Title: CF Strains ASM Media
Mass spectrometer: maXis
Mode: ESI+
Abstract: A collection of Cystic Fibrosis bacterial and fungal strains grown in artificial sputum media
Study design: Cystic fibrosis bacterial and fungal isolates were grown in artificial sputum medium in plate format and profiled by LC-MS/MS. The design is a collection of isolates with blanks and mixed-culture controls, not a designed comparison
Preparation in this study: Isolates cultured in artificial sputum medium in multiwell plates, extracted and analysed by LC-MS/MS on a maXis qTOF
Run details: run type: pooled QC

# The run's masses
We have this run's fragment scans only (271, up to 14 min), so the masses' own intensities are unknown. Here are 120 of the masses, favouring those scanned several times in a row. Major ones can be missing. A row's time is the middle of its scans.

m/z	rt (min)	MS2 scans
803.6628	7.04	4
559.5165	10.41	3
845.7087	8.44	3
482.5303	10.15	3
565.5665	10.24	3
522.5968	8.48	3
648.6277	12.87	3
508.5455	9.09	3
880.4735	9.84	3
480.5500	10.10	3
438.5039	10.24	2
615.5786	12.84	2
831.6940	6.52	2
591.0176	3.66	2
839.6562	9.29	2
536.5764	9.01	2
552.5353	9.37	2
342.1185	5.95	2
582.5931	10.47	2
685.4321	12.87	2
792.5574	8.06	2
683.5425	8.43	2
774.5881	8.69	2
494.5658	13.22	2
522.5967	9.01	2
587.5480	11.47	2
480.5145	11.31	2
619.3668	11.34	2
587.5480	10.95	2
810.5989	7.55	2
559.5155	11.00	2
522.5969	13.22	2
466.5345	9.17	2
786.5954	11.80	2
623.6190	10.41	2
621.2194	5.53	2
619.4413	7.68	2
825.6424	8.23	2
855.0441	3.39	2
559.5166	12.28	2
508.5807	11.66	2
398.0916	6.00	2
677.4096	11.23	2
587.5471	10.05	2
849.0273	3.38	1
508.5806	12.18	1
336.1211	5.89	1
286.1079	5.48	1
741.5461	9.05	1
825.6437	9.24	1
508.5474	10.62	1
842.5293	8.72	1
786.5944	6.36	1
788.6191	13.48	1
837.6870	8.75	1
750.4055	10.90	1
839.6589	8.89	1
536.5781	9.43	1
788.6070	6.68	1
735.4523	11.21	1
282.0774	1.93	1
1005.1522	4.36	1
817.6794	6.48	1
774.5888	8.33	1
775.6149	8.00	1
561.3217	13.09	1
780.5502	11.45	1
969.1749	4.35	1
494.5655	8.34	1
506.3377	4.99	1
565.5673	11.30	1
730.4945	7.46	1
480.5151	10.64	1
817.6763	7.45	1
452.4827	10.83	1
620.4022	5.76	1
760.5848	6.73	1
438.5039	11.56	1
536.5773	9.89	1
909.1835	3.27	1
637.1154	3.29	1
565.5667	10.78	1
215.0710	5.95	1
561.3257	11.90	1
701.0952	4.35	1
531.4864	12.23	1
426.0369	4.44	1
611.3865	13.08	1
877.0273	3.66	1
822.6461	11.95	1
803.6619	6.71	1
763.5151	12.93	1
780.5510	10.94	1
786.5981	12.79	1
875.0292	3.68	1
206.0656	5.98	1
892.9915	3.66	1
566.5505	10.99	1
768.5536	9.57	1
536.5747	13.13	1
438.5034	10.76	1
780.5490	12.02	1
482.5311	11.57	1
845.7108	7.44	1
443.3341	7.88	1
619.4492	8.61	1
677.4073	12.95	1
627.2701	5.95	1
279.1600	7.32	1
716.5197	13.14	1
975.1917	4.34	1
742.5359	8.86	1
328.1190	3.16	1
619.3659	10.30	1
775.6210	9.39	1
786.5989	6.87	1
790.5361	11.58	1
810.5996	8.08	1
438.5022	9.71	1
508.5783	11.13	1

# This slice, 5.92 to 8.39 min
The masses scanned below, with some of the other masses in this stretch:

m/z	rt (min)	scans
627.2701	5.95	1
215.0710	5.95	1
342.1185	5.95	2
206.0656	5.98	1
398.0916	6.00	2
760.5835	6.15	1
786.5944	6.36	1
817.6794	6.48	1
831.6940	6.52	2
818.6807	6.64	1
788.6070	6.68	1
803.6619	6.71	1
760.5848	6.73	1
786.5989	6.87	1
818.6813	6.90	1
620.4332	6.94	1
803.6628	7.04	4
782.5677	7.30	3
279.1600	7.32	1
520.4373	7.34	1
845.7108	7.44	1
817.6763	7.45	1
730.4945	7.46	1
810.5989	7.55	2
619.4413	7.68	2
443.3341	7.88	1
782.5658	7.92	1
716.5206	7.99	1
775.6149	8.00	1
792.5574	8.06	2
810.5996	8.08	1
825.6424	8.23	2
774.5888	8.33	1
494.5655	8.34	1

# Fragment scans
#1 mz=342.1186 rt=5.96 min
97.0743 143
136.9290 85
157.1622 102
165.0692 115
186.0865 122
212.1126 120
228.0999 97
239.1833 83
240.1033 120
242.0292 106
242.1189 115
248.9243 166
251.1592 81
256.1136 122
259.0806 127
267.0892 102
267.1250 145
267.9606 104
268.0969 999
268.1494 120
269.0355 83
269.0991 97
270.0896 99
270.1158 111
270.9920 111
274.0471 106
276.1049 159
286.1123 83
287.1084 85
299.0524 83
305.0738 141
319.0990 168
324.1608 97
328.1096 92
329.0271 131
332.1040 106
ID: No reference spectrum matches. Formula candidates: C16H24NO3S2+, score 0.09.

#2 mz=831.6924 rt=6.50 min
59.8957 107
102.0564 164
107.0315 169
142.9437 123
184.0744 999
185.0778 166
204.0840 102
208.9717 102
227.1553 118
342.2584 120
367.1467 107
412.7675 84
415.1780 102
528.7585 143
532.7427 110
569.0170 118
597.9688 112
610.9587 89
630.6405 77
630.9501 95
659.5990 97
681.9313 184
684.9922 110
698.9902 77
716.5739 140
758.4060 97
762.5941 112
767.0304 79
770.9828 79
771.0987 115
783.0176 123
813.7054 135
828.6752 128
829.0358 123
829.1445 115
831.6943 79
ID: Tentative composition C47H96N2O7P+. This scan alone may not settle the call.

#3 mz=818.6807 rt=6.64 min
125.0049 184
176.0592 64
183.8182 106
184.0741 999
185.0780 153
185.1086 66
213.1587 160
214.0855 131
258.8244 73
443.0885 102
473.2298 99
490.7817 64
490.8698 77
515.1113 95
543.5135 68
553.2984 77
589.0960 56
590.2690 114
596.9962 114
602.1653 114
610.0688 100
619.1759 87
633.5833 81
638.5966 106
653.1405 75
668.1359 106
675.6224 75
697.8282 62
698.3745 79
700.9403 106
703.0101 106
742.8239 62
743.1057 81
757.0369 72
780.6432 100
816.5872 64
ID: Tentative composition C46H94N2O7P+. The selected precursor is its M+1 isotope peak.

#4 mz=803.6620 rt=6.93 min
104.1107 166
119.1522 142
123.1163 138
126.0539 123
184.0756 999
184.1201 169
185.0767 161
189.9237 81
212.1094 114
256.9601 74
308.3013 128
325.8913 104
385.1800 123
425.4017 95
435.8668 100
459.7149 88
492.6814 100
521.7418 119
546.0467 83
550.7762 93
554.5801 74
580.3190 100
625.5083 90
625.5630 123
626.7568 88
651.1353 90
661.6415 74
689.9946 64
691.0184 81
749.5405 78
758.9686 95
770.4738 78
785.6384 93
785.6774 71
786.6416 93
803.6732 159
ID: Tentative composition C45H92N2O7P+.
Peaks:
  123.1163 C9H15+
  126.0539 C6H8NO2+
  184.0756 C12H10NO+
  786.6416 C45H89NO7P+ loss of NH3
  803.6732 C45H92N2O7P+ precursor

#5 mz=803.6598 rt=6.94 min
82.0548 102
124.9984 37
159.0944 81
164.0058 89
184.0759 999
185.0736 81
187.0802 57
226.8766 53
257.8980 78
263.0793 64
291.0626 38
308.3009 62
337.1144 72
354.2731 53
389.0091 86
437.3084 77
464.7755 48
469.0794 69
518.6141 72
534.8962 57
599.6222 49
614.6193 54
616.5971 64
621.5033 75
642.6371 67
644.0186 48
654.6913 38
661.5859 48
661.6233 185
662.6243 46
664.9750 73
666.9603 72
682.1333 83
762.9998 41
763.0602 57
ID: Tentative composition C45H92N2O7P+.
Peaks:
  184.0759 C12H10NO+
  263.0793 C9H16N2O5P+
  614.6193 C42H80NO+
  642.6371 C40H84NO4+

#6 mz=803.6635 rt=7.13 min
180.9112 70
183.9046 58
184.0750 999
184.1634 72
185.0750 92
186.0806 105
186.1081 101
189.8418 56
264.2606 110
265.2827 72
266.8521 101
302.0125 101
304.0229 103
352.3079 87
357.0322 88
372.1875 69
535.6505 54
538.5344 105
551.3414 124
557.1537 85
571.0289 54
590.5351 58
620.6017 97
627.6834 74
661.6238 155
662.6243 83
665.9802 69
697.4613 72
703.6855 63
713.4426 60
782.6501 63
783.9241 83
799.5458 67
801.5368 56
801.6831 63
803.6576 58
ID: Tentative composition C45H92N2O7P+.
Peaks:
  662.6243 C39H85NO4P+
  703.6855 C42H92N2O3P+ loss of C3O4
  803.6576 C45H92N2O7P+ precursor

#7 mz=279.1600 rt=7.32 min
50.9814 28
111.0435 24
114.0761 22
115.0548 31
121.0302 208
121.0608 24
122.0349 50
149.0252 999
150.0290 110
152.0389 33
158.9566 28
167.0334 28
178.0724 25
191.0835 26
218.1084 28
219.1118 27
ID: Composition C16H23O4+; not identified further. This scan alone may not settle the call. Much of the strong signal is not assigned to this ion.

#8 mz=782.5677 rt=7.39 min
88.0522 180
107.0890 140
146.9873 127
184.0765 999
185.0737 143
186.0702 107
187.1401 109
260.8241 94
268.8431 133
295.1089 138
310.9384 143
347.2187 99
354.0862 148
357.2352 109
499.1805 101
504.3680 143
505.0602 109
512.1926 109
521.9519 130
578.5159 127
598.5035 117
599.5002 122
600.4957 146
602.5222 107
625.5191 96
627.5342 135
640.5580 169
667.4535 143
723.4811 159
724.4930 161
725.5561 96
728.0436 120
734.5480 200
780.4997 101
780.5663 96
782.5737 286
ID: Tentative composition C44H81NO8P+. Confidence 0.64.
Peaks:
  184.0765 C12H10NO+
  295.1089 C15H20O4P+
  504.3680 C30H50NO5+
  578.5159 C36H68NO4+
  602.5222 C35H73NO4P+
  627.5342 C41H71O4+
  724.4930 C40H71NO8P+ loss of C4H10
  734.5480 C43H77NO6P+ loss of CH4O2

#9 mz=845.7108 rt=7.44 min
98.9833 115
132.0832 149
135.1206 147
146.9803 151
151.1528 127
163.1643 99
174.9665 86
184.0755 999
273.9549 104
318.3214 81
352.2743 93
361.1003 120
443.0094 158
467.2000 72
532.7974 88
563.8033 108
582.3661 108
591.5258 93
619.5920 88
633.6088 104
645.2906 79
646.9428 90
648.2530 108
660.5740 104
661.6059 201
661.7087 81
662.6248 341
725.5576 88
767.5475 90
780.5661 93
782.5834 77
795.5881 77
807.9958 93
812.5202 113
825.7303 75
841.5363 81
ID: Tentatively the lipid PC O-40:2 (C48H94NO7P, [M+NH4]+).

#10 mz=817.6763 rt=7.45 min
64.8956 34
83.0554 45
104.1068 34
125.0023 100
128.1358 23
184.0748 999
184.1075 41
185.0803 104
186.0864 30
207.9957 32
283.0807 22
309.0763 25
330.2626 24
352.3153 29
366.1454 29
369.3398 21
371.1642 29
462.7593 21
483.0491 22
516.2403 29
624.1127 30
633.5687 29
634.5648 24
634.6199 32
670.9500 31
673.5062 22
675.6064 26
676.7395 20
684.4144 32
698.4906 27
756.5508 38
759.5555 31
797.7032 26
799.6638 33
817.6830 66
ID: Tentative composition C46H94N2O7P+. Confidence 0.74.

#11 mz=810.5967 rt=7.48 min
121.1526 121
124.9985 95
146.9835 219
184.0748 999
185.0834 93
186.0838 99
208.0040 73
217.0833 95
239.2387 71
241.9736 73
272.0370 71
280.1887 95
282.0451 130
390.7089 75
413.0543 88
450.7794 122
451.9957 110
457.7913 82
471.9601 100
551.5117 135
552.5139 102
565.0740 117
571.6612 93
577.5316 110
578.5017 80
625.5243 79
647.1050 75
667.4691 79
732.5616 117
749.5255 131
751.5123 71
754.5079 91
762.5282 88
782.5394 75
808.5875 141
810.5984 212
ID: Probably PC 38:4, C46H84NO8P, as [M+H]+. Confidence 0.74.
Peaks:
  146.9835 C4H4O4P+
  217.0833 C6H18O6P+
  239.2387 C16H31O+
  552.5139 C38H66NO+
  625.5243 C41H69O4+
  667.4691 C38H68O7P+
  810.5984 C46H85NO8P+ precursor

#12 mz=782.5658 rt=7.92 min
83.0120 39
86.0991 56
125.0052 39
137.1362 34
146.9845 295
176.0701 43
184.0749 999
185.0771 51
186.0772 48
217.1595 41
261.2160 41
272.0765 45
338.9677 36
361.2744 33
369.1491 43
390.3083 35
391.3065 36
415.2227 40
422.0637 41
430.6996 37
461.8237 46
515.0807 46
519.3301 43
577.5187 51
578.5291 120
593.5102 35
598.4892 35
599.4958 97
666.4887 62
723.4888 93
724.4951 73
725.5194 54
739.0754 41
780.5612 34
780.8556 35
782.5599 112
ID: Tentative composition C42H82NNaO8P+. Confidence 0.66. Likely class: Glycerophospholipids.
Peaks:
  146.9845 C4H4O4P+
  176.0701 C10H10NO2+
  217.1595 C15H21O+
  723.4888 C39H73NaO8P+ loss of C3H9N
  724.4951 C38H72NNaO8P+ loss of C4H10
  782.5599 C42H82NNaO8P+ precursor

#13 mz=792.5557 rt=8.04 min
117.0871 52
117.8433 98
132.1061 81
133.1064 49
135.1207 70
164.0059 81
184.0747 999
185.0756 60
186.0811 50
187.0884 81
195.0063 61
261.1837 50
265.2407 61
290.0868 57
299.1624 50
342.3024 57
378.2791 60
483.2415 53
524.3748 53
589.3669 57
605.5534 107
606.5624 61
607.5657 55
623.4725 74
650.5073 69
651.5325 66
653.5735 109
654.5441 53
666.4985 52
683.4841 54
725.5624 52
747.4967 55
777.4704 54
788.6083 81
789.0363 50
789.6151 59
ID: Tentative composition C45H79NO8P+. Confidence 0.79.
Peaks:
  261.1837 C17H25O2+
  342.3024 C20H40NO3+
  589.3669 C34H54O6P+
  607.5657 C39H75O4+
  623.4725 C40H63O5+
  747.4967 C43H72O8P+ loss of C2H7N

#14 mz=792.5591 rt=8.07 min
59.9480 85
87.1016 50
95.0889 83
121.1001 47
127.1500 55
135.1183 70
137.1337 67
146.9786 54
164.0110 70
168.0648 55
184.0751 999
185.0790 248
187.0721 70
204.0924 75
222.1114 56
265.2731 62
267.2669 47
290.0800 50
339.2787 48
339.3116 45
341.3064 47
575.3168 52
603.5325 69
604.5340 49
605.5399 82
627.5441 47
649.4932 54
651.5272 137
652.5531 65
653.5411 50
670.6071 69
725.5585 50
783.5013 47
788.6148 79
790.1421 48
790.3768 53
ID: Tentative composition C45H79NO8P+.
Peaks:
  121.1001 C9H13+
  137.1337 C10H17+
  164.0110 C4H7NO4P+
  168.0648 C8H10NO3+
  184.0751 C12H10NO+
  187.0721 C5H16O5P+
  222.1114 C12H16NO3+
  267.2669 C18H35O+
  341.3064 C21H41O3+
  603.5325 C39H71O4+
  649.4932 C39H70O5P+

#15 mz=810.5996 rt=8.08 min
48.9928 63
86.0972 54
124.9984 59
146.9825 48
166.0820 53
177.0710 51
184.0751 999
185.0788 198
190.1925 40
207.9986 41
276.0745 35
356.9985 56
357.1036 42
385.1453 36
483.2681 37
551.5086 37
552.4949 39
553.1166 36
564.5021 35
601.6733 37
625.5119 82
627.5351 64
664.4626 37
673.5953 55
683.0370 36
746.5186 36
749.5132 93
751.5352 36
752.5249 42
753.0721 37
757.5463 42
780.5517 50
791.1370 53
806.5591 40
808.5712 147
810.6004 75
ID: Probably PC 38:4, C46H84NO8P, as [M+H]+. Confidence 0.81.
Peaks:
  86.0972 C5H12N+
  177.0710 C14H9+
  184.0751 C12H10NO+
  625.5119 C34H74O7P+
  627.5351 C41H71O4+
  752.5249 C42H75NO8P+ loss of C4H10
  780.5517 C44H79NO8P+ loss of C2H6
  810.6004 C46H85NO8P+ precursor

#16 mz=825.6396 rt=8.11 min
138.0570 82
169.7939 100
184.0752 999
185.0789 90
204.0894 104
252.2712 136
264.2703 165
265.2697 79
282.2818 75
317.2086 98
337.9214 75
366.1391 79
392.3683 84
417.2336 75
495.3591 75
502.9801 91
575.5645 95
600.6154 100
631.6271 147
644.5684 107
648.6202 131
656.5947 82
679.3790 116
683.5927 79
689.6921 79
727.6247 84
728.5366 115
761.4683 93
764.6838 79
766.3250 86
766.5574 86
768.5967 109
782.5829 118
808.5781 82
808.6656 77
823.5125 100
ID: Tentative composition C45H91N2NaO7P+. This ion alone may not settle the call. Confidence 0.72.
Peaks:
  184.0752 C12H10NO+
  264.2703 C18H34N+
  689.6921 C43H90N2NaO2+

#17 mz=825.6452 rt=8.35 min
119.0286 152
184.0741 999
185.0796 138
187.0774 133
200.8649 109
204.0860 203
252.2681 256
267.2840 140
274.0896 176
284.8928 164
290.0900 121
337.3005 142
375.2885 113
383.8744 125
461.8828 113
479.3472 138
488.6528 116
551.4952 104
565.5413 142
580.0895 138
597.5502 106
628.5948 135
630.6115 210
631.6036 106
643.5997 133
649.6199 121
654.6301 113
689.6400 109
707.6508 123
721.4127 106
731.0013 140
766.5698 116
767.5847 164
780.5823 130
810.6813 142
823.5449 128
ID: Tentative composition C47H90N2O7P+. This scan alone may not settle the call. Confidence 0.61.
Peaks:
  184.0741 C5H15NO4P+
  252.2681 C17H34N+
  766.5698 C44H81NO7P+ loss of C3H9N

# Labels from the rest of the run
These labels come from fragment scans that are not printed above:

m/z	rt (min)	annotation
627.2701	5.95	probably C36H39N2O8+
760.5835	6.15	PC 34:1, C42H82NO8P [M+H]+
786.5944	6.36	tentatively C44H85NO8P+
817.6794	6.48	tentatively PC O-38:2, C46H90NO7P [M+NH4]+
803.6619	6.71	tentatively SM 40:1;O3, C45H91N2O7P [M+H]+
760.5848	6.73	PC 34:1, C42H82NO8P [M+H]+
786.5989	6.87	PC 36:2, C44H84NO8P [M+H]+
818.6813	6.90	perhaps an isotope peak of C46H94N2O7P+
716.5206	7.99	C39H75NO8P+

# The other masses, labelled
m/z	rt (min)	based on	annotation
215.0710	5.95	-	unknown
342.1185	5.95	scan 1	unknown
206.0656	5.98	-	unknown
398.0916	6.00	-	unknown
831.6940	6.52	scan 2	tentatively C47H96N2O7P+
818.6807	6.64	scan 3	perhaps an isotope peak of C46H94N2O7P+
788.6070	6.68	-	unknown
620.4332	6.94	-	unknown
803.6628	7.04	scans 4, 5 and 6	tentatively C45H92N2O7P+
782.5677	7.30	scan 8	tentatively C44H81NO8P+
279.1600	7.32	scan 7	probably C16H23O4+ (the spectrum may be mixed)
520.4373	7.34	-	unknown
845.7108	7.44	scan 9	tentatively PC O-40:2, C48H94NO7P [M+NH4]+
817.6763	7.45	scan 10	tentatively C46H94N2O7P+
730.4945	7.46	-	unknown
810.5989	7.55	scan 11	likely PC 38:4, C46H84NO8P [M+H]+
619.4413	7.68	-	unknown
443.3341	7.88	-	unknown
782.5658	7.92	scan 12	tentatively C42H82NNaO8P+
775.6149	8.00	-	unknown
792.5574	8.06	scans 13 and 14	tentatively C45H79NO8P+
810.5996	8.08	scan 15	likely PC 38:4, C46H84NO8P [M+H]+
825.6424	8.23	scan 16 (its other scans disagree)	tentatively C45H91N2NaO7P+
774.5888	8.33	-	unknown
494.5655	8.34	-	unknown